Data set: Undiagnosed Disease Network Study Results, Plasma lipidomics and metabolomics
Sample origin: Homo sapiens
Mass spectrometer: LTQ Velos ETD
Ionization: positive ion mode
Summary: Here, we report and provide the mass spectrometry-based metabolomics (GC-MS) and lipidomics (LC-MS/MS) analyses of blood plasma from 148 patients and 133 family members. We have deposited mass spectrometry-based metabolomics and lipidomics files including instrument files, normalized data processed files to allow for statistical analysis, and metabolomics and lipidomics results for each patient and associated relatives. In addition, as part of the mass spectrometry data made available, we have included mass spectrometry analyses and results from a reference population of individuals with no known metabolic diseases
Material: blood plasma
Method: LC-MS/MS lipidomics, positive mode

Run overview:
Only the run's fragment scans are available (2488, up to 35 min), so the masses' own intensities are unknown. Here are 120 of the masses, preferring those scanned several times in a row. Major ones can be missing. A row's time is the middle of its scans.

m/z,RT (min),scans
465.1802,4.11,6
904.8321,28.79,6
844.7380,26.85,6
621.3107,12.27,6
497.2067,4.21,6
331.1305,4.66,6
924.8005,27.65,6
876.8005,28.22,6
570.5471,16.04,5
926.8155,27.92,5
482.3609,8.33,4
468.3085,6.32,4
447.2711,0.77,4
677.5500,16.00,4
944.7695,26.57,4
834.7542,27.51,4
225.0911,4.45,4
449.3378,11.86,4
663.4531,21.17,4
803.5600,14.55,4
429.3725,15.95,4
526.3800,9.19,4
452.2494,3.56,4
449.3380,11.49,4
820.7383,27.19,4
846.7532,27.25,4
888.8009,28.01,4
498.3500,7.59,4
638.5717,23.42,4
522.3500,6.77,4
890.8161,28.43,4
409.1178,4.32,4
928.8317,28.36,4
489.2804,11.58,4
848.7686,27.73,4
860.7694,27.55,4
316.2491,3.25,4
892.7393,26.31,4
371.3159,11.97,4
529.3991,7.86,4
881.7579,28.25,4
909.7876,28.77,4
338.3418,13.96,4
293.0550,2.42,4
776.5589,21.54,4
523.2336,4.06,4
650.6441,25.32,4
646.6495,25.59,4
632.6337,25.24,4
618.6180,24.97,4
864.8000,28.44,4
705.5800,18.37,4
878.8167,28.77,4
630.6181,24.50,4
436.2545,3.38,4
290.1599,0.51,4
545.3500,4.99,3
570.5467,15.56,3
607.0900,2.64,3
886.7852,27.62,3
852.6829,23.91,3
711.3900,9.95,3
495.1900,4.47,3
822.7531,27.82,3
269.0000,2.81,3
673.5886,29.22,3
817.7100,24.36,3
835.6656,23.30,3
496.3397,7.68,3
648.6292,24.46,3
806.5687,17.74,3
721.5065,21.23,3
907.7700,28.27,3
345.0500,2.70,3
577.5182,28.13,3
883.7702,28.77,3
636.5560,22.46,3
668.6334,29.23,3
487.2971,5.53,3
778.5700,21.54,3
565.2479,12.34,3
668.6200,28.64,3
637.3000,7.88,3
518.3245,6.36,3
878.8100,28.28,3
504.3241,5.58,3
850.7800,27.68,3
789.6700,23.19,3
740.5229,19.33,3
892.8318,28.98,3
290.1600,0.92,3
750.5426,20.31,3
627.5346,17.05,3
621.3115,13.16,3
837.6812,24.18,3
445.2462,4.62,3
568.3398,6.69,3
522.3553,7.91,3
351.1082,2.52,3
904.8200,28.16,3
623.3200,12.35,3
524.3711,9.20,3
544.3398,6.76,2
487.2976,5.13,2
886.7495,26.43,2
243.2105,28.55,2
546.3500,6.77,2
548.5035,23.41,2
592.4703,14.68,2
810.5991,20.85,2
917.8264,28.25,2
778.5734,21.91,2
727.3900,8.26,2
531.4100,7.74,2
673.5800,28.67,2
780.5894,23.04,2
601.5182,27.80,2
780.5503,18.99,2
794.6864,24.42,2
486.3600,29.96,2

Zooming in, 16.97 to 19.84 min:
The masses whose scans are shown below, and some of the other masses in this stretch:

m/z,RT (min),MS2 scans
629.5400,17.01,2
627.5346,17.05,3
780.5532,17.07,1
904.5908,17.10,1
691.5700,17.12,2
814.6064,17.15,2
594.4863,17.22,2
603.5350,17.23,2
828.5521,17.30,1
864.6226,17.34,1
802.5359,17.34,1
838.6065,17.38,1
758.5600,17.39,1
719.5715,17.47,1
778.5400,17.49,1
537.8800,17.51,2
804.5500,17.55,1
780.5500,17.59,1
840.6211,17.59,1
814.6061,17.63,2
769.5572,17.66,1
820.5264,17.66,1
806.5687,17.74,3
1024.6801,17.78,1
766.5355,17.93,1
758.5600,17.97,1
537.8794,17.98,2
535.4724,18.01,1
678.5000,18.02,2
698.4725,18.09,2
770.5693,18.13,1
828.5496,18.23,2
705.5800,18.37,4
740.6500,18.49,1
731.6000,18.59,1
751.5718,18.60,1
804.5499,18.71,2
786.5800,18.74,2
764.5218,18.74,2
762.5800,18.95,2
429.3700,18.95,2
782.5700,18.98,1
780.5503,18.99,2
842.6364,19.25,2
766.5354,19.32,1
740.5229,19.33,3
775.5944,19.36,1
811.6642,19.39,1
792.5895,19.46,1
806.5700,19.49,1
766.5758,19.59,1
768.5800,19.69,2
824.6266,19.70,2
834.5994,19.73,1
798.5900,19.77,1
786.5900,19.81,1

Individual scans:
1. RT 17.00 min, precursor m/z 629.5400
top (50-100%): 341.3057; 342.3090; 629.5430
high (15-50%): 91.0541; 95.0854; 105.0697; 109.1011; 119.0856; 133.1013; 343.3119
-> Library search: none. No formula scored well. Low-mass fragments fit 133.1013 C10H13+, 119.0856 C9H11+, 109.1011 C8H13+, 105.0697 C8H9+, 95.0854 C7H11+, 91.0541 C7H7+. Possible markers: 91.0541 (benzyl or tropylium).

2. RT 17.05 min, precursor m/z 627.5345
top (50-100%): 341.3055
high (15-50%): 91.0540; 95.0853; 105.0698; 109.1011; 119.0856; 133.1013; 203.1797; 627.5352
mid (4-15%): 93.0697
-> Ion formula probably C41H71O4+.
Assigned peaks: 627.5352: C41H71O4+ (precursor); 341.3055: C21H41O3+; 203.1797: C15H23+; 133.1013: C10H13+; 119.0856: C9H11+; 109.1011: C8H13+; 105.0698: C8H9+; 95.0853: C7H11+; 93.0697: C7H9+; 91.0540: C7H7+

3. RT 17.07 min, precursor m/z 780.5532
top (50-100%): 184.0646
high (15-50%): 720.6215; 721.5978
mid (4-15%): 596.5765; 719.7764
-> Ion formula probably C44H79NO8P+. Estimated probability 0.81. Class: Glycerophospholipids.
Assigned peaks: 596.5765: C41H74NO+

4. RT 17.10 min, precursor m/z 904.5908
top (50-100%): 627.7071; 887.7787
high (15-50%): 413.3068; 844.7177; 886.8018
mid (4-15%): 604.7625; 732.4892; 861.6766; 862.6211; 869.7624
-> Ion formula probably C47H87NO13P+. Much of the strong signal is not assigned to this ion.

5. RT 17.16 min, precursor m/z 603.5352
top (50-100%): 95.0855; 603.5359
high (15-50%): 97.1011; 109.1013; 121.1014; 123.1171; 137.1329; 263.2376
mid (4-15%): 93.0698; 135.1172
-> Ion C39H71O4+, likely [M+H-H2O]+ of C39H72O5; structure open. Estimated probability 0.92.
Assigned peaks: 603.5359: C39H71O4+ (precursor); 263.2376: C18H31O+; 137.1329: C10H17+; 135.1172: C10H15+; 123.1171: C9H15+; 121.1014: C9H13+; 109.1013: C8H13+; 97.1011: C7H13+; 95.0855: C7H11+; 93.0698: C7H9+

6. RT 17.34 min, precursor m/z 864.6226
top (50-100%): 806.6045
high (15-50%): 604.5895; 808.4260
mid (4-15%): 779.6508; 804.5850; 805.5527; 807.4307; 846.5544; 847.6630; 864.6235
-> Ion formula probably C46H90NO11S+. A better scan would help confirm this. Much of the strong signal is not assigned to this ion.

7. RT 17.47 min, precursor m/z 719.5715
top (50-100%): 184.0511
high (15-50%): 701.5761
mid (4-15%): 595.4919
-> Tentatively the lipid SM 34:1;O3 (C39H79N2O7P, [M+H]+). A better scan would help confirm this. Estimated probability 0.69.
Assigned peaks: 184.0511: C12H8O2+•

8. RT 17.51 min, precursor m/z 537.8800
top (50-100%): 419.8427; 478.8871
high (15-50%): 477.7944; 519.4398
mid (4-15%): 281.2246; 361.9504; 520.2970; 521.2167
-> Reads as inorganic or metal-containing ion. A better scan would help confirm this. Estimated probability 0.78.

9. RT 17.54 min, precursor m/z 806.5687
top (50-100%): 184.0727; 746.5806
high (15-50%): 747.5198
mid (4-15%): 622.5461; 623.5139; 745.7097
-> Fragments are those of a phosphatidylcholine. Mass fits PC 38:6, C46H80NO8P, as [M+H]+.
Assigned peaks: 747.5198: C43H74NO7P+•; 623.5139: C38H72O4P+; 184.0727: C5H15NO4P+

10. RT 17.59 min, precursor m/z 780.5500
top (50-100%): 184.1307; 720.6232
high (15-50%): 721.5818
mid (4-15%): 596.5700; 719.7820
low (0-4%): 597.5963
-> Composition C44H79NO8P+; not identified further. A better scan would help confirm this. Much of the strong signal is not assigned to this ion.

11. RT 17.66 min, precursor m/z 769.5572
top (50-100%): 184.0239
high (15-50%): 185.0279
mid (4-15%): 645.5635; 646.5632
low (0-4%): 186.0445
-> Ion formula probably C43H79NO8P+. The selected precursor is its M+1 isotope peak. Estimated probability 0.61.

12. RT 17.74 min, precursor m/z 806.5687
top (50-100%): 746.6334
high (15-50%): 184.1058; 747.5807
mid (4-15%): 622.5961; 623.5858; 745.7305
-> Composition C46H81NO8P+; not identified further. A better scan would help confirm this. Much of the strong signal is not assigned to this ion.

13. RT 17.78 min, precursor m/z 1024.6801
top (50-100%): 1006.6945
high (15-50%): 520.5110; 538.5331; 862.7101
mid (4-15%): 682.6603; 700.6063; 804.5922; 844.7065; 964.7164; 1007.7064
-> Ion formula probably C52H98NO18+. A better scan would help confirm this. Much of the strong signal is not assigned to this ion.

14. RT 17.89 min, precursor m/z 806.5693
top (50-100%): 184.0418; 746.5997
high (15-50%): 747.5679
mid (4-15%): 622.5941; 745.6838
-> Ion formula probably C46H81NO8P+. A better scan would help confirm this. Much of the strong signal is not assigned to this ion.

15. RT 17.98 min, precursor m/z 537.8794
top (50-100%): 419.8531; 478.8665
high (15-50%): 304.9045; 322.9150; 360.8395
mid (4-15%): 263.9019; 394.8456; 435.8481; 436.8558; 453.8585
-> Reads as inorganic or metal-containing ion. Estimated probability 0.80.

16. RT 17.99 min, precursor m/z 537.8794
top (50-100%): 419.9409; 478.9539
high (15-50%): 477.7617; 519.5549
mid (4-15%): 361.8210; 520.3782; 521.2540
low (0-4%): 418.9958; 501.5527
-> Reads as inorganic or metal-containing ion. Estimated probability 0.65.

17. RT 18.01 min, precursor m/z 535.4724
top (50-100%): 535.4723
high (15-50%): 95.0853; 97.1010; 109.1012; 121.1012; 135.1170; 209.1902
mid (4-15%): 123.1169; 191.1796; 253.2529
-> Ion formula probably C34H63O4+.
Assigned peaks: 535.4723: C34H63O4+ (precursor); 253.2529: C17H33O+; 209.1902: C14H25O+; 191.1796: C14H23+; 135.1170: C10H15+; 123.1169: C9H15+; 121.1012: C9H13+; 109.1012: C8H13+; 97.1010: C7H13+; 95.0853: C7H11+

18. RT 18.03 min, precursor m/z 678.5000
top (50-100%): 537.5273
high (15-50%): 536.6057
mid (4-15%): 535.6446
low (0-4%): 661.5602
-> Reads as inorganic or metal-containing ion. Estimated probability 0.80.

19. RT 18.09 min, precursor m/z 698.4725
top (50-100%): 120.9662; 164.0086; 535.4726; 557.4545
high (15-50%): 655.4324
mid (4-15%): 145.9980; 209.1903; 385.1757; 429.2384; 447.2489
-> Ion C36H70NNaO8P+, likely [M+Na]+ of C36H70NO8P; structure open. Estimated probability 0.99. Class: Glycerophospholipids.
Assigned peaks: 655.4324: C34H65NaO8P+ loss of C2H5N; 557.4545: C34H62NaO4+; 535.4726: C34H63O4+; 385.1757: C17H31NaO6P+; 209.1903: C14H25O+; 164.0086: C2H8NNaO4P+; 145.9980: C2H6NNaO3P+

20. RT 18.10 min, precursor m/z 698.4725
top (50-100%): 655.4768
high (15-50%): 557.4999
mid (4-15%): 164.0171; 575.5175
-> Composition C36H70NNaO8P+; not identified further. A better scan would help confirm this. Much of the strong signal is not assigned to this ion.

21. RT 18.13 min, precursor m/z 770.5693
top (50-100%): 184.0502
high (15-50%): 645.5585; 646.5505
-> Ion formula probably C43H81NO8P+. Estimated probability 0.61.
Assigned peaks: 646.5505: C41H74O5+•; 645.5585: C38H78O5P+

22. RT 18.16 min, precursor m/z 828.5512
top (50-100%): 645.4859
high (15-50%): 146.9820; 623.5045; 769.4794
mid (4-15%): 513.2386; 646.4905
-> Ion C46H80NNaO8P+, likely [M+Na]+ of C46H80NO8P; structure open. Estimated probability 0.97. Class: Glycerophospholipids.
Assigned peaks: 769.4794: C43H71NaO8P+ loss of C3H9N; 623.5045: C41H67O4+; 513.2386: C27H39NaO6P+; 146.9820: C2H5NaO4P+

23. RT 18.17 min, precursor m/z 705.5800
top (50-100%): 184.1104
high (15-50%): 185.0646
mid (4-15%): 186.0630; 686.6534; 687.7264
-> Ion formula probably C40H82O7P+. A better scan would help confirm this. Estimated probability 0.82.

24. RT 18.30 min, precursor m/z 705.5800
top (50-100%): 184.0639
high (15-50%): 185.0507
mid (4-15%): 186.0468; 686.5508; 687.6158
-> Ion formula probably C40H82O7P+. A better scan would help confirm this. Estimated probability 0.74.

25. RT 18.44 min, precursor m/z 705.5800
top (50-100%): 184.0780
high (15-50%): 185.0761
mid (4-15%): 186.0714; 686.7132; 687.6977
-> Ion formula probably C40H82O7P+. A better scan would help confirm this. Much of the strong signal is not assigned to this ion.

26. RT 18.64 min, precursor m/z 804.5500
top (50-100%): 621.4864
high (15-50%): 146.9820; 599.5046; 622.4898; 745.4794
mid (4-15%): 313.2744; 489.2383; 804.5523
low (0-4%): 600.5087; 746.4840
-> Ion C44H80NNaO8P+, likely [M+Na]+ of C44H80NO8P; structure open. Estimated probability 0.95. Class: Glycerophospholipids.
Assigned peaks: 804.5523: C44H80NNaO8P+ (precursor); 745.4794: C41H71NaO8P+ loss of C3H9N; 599.5046: C39H67O4+; 489.2383: C25H39NaO6P+; 313.2744: C19H37O3+; 146.9820: C2H5NaO4P+

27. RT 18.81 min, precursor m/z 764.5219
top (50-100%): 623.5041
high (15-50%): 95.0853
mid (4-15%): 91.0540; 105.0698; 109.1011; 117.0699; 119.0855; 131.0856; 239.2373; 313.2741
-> [M+H]+ of PE 38:6, C43H74NO8P (rule-based lipid annotation).
Assigned peaks: 623.5041: C41H67O4+; 313.2741: C19H37O3+; 239.2373: C16H31O+; 131.0856: C10H11+; 119.0855: C9H11+; 117.0699: C9H9+; 109.1011: C8H13+; 105.0698: C8H9+; 95.0853: C7H11+; 91.0540: C7H7+

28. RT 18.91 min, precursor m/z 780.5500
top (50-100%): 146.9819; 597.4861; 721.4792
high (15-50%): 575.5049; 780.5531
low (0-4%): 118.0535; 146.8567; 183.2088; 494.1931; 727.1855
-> Ion C42H80NNaO8P+, likely [M+Na]+ of C42H80NO8P; structure open. Estimated probability 0.81.
Assigned peaks: 780.5531: C42H80NNaO8P+ (precursor); 721.4792: C39H71NaO8P+ loss of C3H9N; 575.5049: C37H67O4+; 146.9819: C2H5NaO4P+

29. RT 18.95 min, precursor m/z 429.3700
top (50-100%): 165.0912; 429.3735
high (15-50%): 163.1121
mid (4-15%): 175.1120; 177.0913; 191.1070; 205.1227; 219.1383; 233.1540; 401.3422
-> Composition C29H49O2+; not identified further. Estimated probability 0.98. Class: Prenol lipids.
Candidates for C29H48O2 [M+H]+, with the chance of each: Cc1c(C)c2c(c(C)c1O)CCC(C)(C=CCC(C)CCCC(C)CCCC(C)C)O2 26%; something else 74%
Assigned peaks: 429.3735: C29H49O2+ (precursor); 401.3422: C27H45O2+ loss of C2H4; 233.1540: C15H21O2+; 219.1383: C14H19O2+; 205.1227: C13H17O2+; 191.1070: C12H15O2+; 177.0913: C11H13O2+; 175.1120: C12H15O+; 165.0912: C10H13O2+; 163.1121: C11H15O+

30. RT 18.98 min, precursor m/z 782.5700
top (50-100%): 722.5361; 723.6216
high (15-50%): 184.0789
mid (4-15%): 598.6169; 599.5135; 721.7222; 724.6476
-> Ion formula probably C44H81NO8P+. Much of the strong signal is not assigned to this ion.

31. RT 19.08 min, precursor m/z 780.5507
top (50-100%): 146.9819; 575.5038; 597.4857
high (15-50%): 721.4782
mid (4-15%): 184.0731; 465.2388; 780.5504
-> Ion C42H80NNaO8P+, likely [M+Na]+ of C42H80NO8P; structure open. Estimated probability 0.83. Class: Glycerophospholipids.
Assigned peaks: 780.5504: C42H80NNaO8P+ (precursor); 721.4782: C39H71NaO8P+ loss of C3H9N; 465.2388: C23H39NaO6P+; 146.9819: C2H5NaO4P+

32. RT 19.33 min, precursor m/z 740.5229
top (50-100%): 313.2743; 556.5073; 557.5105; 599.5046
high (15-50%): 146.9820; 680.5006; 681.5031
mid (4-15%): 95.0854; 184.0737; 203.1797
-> Composition C41H75NO8P+; not identified further. Estimated probability 1.00. Class: Glycerophospholipids.
Assigned peaks: 680.5006: C39H71NO6P+ loss of C2H4O2; 599.5046: C39H67O4+; 556.5073: C37H66NO2+; 313.2743: C19H37O3+; 203.1797: C15H23+; 184.0737: C5H15NO4P+; 95.0854: C7H11+

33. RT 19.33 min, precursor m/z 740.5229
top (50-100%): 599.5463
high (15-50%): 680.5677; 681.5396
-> Ion formula probably C41H75NO8P+.

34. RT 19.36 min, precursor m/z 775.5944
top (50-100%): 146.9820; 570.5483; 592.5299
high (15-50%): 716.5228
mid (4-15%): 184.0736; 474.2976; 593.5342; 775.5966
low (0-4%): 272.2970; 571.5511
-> Ion formula probably C42H84N2O8P+. A better scan would help confirm this. Estimated probability 0.80.
Assigned peaks: 775.5966: C42H84N2O8P+ (precursor); 716.5228: C39H75NO8P+ loss of C3H9N; 592.5299: C37H70NO4+; 474.2976: C24H45NO6P+; 184.0736: C5H15NO4P+

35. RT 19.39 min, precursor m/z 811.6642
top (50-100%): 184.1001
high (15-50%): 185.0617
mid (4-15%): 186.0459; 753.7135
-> Tentatively the lipid SM 42:3;O2 (C47H91N2O6P, [M+H]+). A better scan would help confirm this. Estimated probability 0.67.
Assigned peaks: 184.1001: C12H12N2+•

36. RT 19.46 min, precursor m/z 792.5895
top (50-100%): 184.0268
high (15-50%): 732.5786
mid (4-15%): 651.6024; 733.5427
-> Ion formula probably C46H83NO7P+.

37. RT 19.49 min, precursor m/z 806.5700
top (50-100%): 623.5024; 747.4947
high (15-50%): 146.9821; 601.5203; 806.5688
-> Probably PC 36:3, C44H82NO8P, as [M+Na]+. Estimated probability 0.83.
Assigned peaks: 806.5688: C44H82NNaO8P+ (precursor); 747.4947: C41H73NaO8P+ loss of C3H9N; 601.5203: C39H69O4+; 146.9821: C2H5NaO4P+

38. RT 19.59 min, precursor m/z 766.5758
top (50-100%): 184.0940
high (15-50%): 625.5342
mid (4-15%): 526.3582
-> Ion formula probably C44H81NO7P+. A better scan would help confirm this.

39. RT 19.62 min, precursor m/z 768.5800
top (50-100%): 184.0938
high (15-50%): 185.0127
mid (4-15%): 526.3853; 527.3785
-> Ion formula probably C44H81NO7P+. The selected precursor is its M+2 isotope peak.

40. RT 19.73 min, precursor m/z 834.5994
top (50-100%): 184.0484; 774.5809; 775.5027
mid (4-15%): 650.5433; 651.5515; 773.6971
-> Ion formula probably C48H85NO8P+. A better scan would help confirm this.

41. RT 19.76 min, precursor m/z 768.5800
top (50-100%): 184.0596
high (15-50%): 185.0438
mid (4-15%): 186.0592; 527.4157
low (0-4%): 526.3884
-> Ion formula probably C44H81NO7P+. The selected precursor is its M+2 isotope peak. Estimated probability 0.54.

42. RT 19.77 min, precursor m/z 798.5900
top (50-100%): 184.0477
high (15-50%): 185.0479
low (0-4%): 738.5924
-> Ion formula probably C45H83NO8P+. The selected precursor is its M+2 isotope peak.

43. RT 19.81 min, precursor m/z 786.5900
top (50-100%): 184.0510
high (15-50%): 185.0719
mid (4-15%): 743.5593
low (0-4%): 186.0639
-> Ion formula probably C44H83NO8P+. The selected precursor is its M+2 isotope peak. Estimated probability 0.52.

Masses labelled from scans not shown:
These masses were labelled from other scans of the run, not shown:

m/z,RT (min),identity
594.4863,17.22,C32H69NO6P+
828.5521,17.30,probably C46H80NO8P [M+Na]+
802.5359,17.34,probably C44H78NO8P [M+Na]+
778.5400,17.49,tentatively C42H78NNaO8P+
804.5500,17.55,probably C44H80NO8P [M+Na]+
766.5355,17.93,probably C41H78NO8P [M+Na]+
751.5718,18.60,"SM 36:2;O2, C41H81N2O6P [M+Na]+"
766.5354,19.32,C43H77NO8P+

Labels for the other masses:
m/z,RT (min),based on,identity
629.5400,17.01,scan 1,unassigned
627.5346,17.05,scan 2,tentatively C41H71O4+
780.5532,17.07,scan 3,tentatively C44H79NO8P+
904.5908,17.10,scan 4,tentatively C47H87NO13P+ (the spectrum may be mixed)
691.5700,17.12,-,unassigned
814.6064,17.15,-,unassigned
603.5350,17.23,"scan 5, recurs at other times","probably C39H72O5 [M+H-H2O]+ (perhaps background, or a peak's tail)"
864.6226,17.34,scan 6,tentatively C46H90NO11S+ (the spectrum may be mixed)
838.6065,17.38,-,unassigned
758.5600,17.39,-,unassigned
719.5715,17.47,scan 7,"tentatively SM 34:1;O3, C39H79N2O7P [M+H]+"
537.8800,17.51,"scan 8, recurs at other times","probably an inorganic or metal-containing ion (perhaps background, or a peak's tail)"
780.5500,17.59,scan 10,probably C44H79NO8P+ (the spectrum may be mixed)
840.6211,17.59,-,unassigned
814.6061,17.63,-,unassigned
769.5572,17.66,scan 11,perhaps an isotope peak of C43H79NO8P+
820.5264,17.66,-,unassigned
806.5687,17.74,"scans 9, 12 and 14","PC 38:6, C46H80NO8P [M+H]+"
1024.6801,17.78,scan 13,tentatively C52H98NO18+ (the spectrum may be mixed)
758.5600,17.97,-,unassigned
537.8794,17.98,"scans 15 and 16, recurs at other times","probably an inorganic or metal-containing ion (perhaps background, or a peak's tail)"
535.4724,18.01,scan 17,tentatively C34H63O4+
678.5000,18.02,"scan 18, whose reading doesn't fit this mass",unassigned
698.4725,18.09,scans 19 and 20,probably C36H70NO8P [M+Na]+
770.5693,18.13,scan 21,tentatively C43H81NO8P+
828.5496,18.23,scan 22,probably C46H80NO8P [M+Na]+
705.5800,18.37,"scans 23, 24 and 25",tentatively C40H82O7P+
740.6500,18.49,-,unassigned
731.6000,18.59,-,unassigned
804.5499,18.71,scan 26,probably C44H80NO8P [M+Na]+
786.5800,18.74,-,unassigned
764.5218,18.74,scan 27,"PE 38:6, C43H74NO8P [M+H]+"
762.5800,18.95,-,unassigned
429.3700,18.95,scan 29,C29H49O2+
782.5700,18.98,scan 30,tentatively C44H81NO8P+ (the spectrum may be mixed)
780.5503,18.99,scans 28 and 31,probably C42H80NO8P [M+Na]+
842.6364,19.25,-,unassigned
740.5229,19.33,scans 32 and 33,C41H75NO8P+
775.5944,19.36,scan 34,tentatively C42H84N2O8P+
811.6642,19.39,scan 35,"tentatively SM 42:3;O2, C47H91N2O6P [M+H]+"
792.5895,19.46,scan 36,tentatively C46H83NO7P+
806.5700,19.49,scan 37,"likely PC 36:3, C44H82NO8P [M+Na]+"
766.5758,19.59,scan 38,tentatively C44H81NO7P+
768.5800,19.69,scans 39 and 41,perhaps an isotope peak of C44H81NO7P+
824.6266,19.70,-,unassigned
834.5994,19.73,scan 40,tentatively C48H85NO8P+
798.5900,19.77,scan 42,perhaps an isotope peak of C45H83NO8P+
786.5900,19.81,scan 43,perhaps an isotope peak of C44H83NO8P+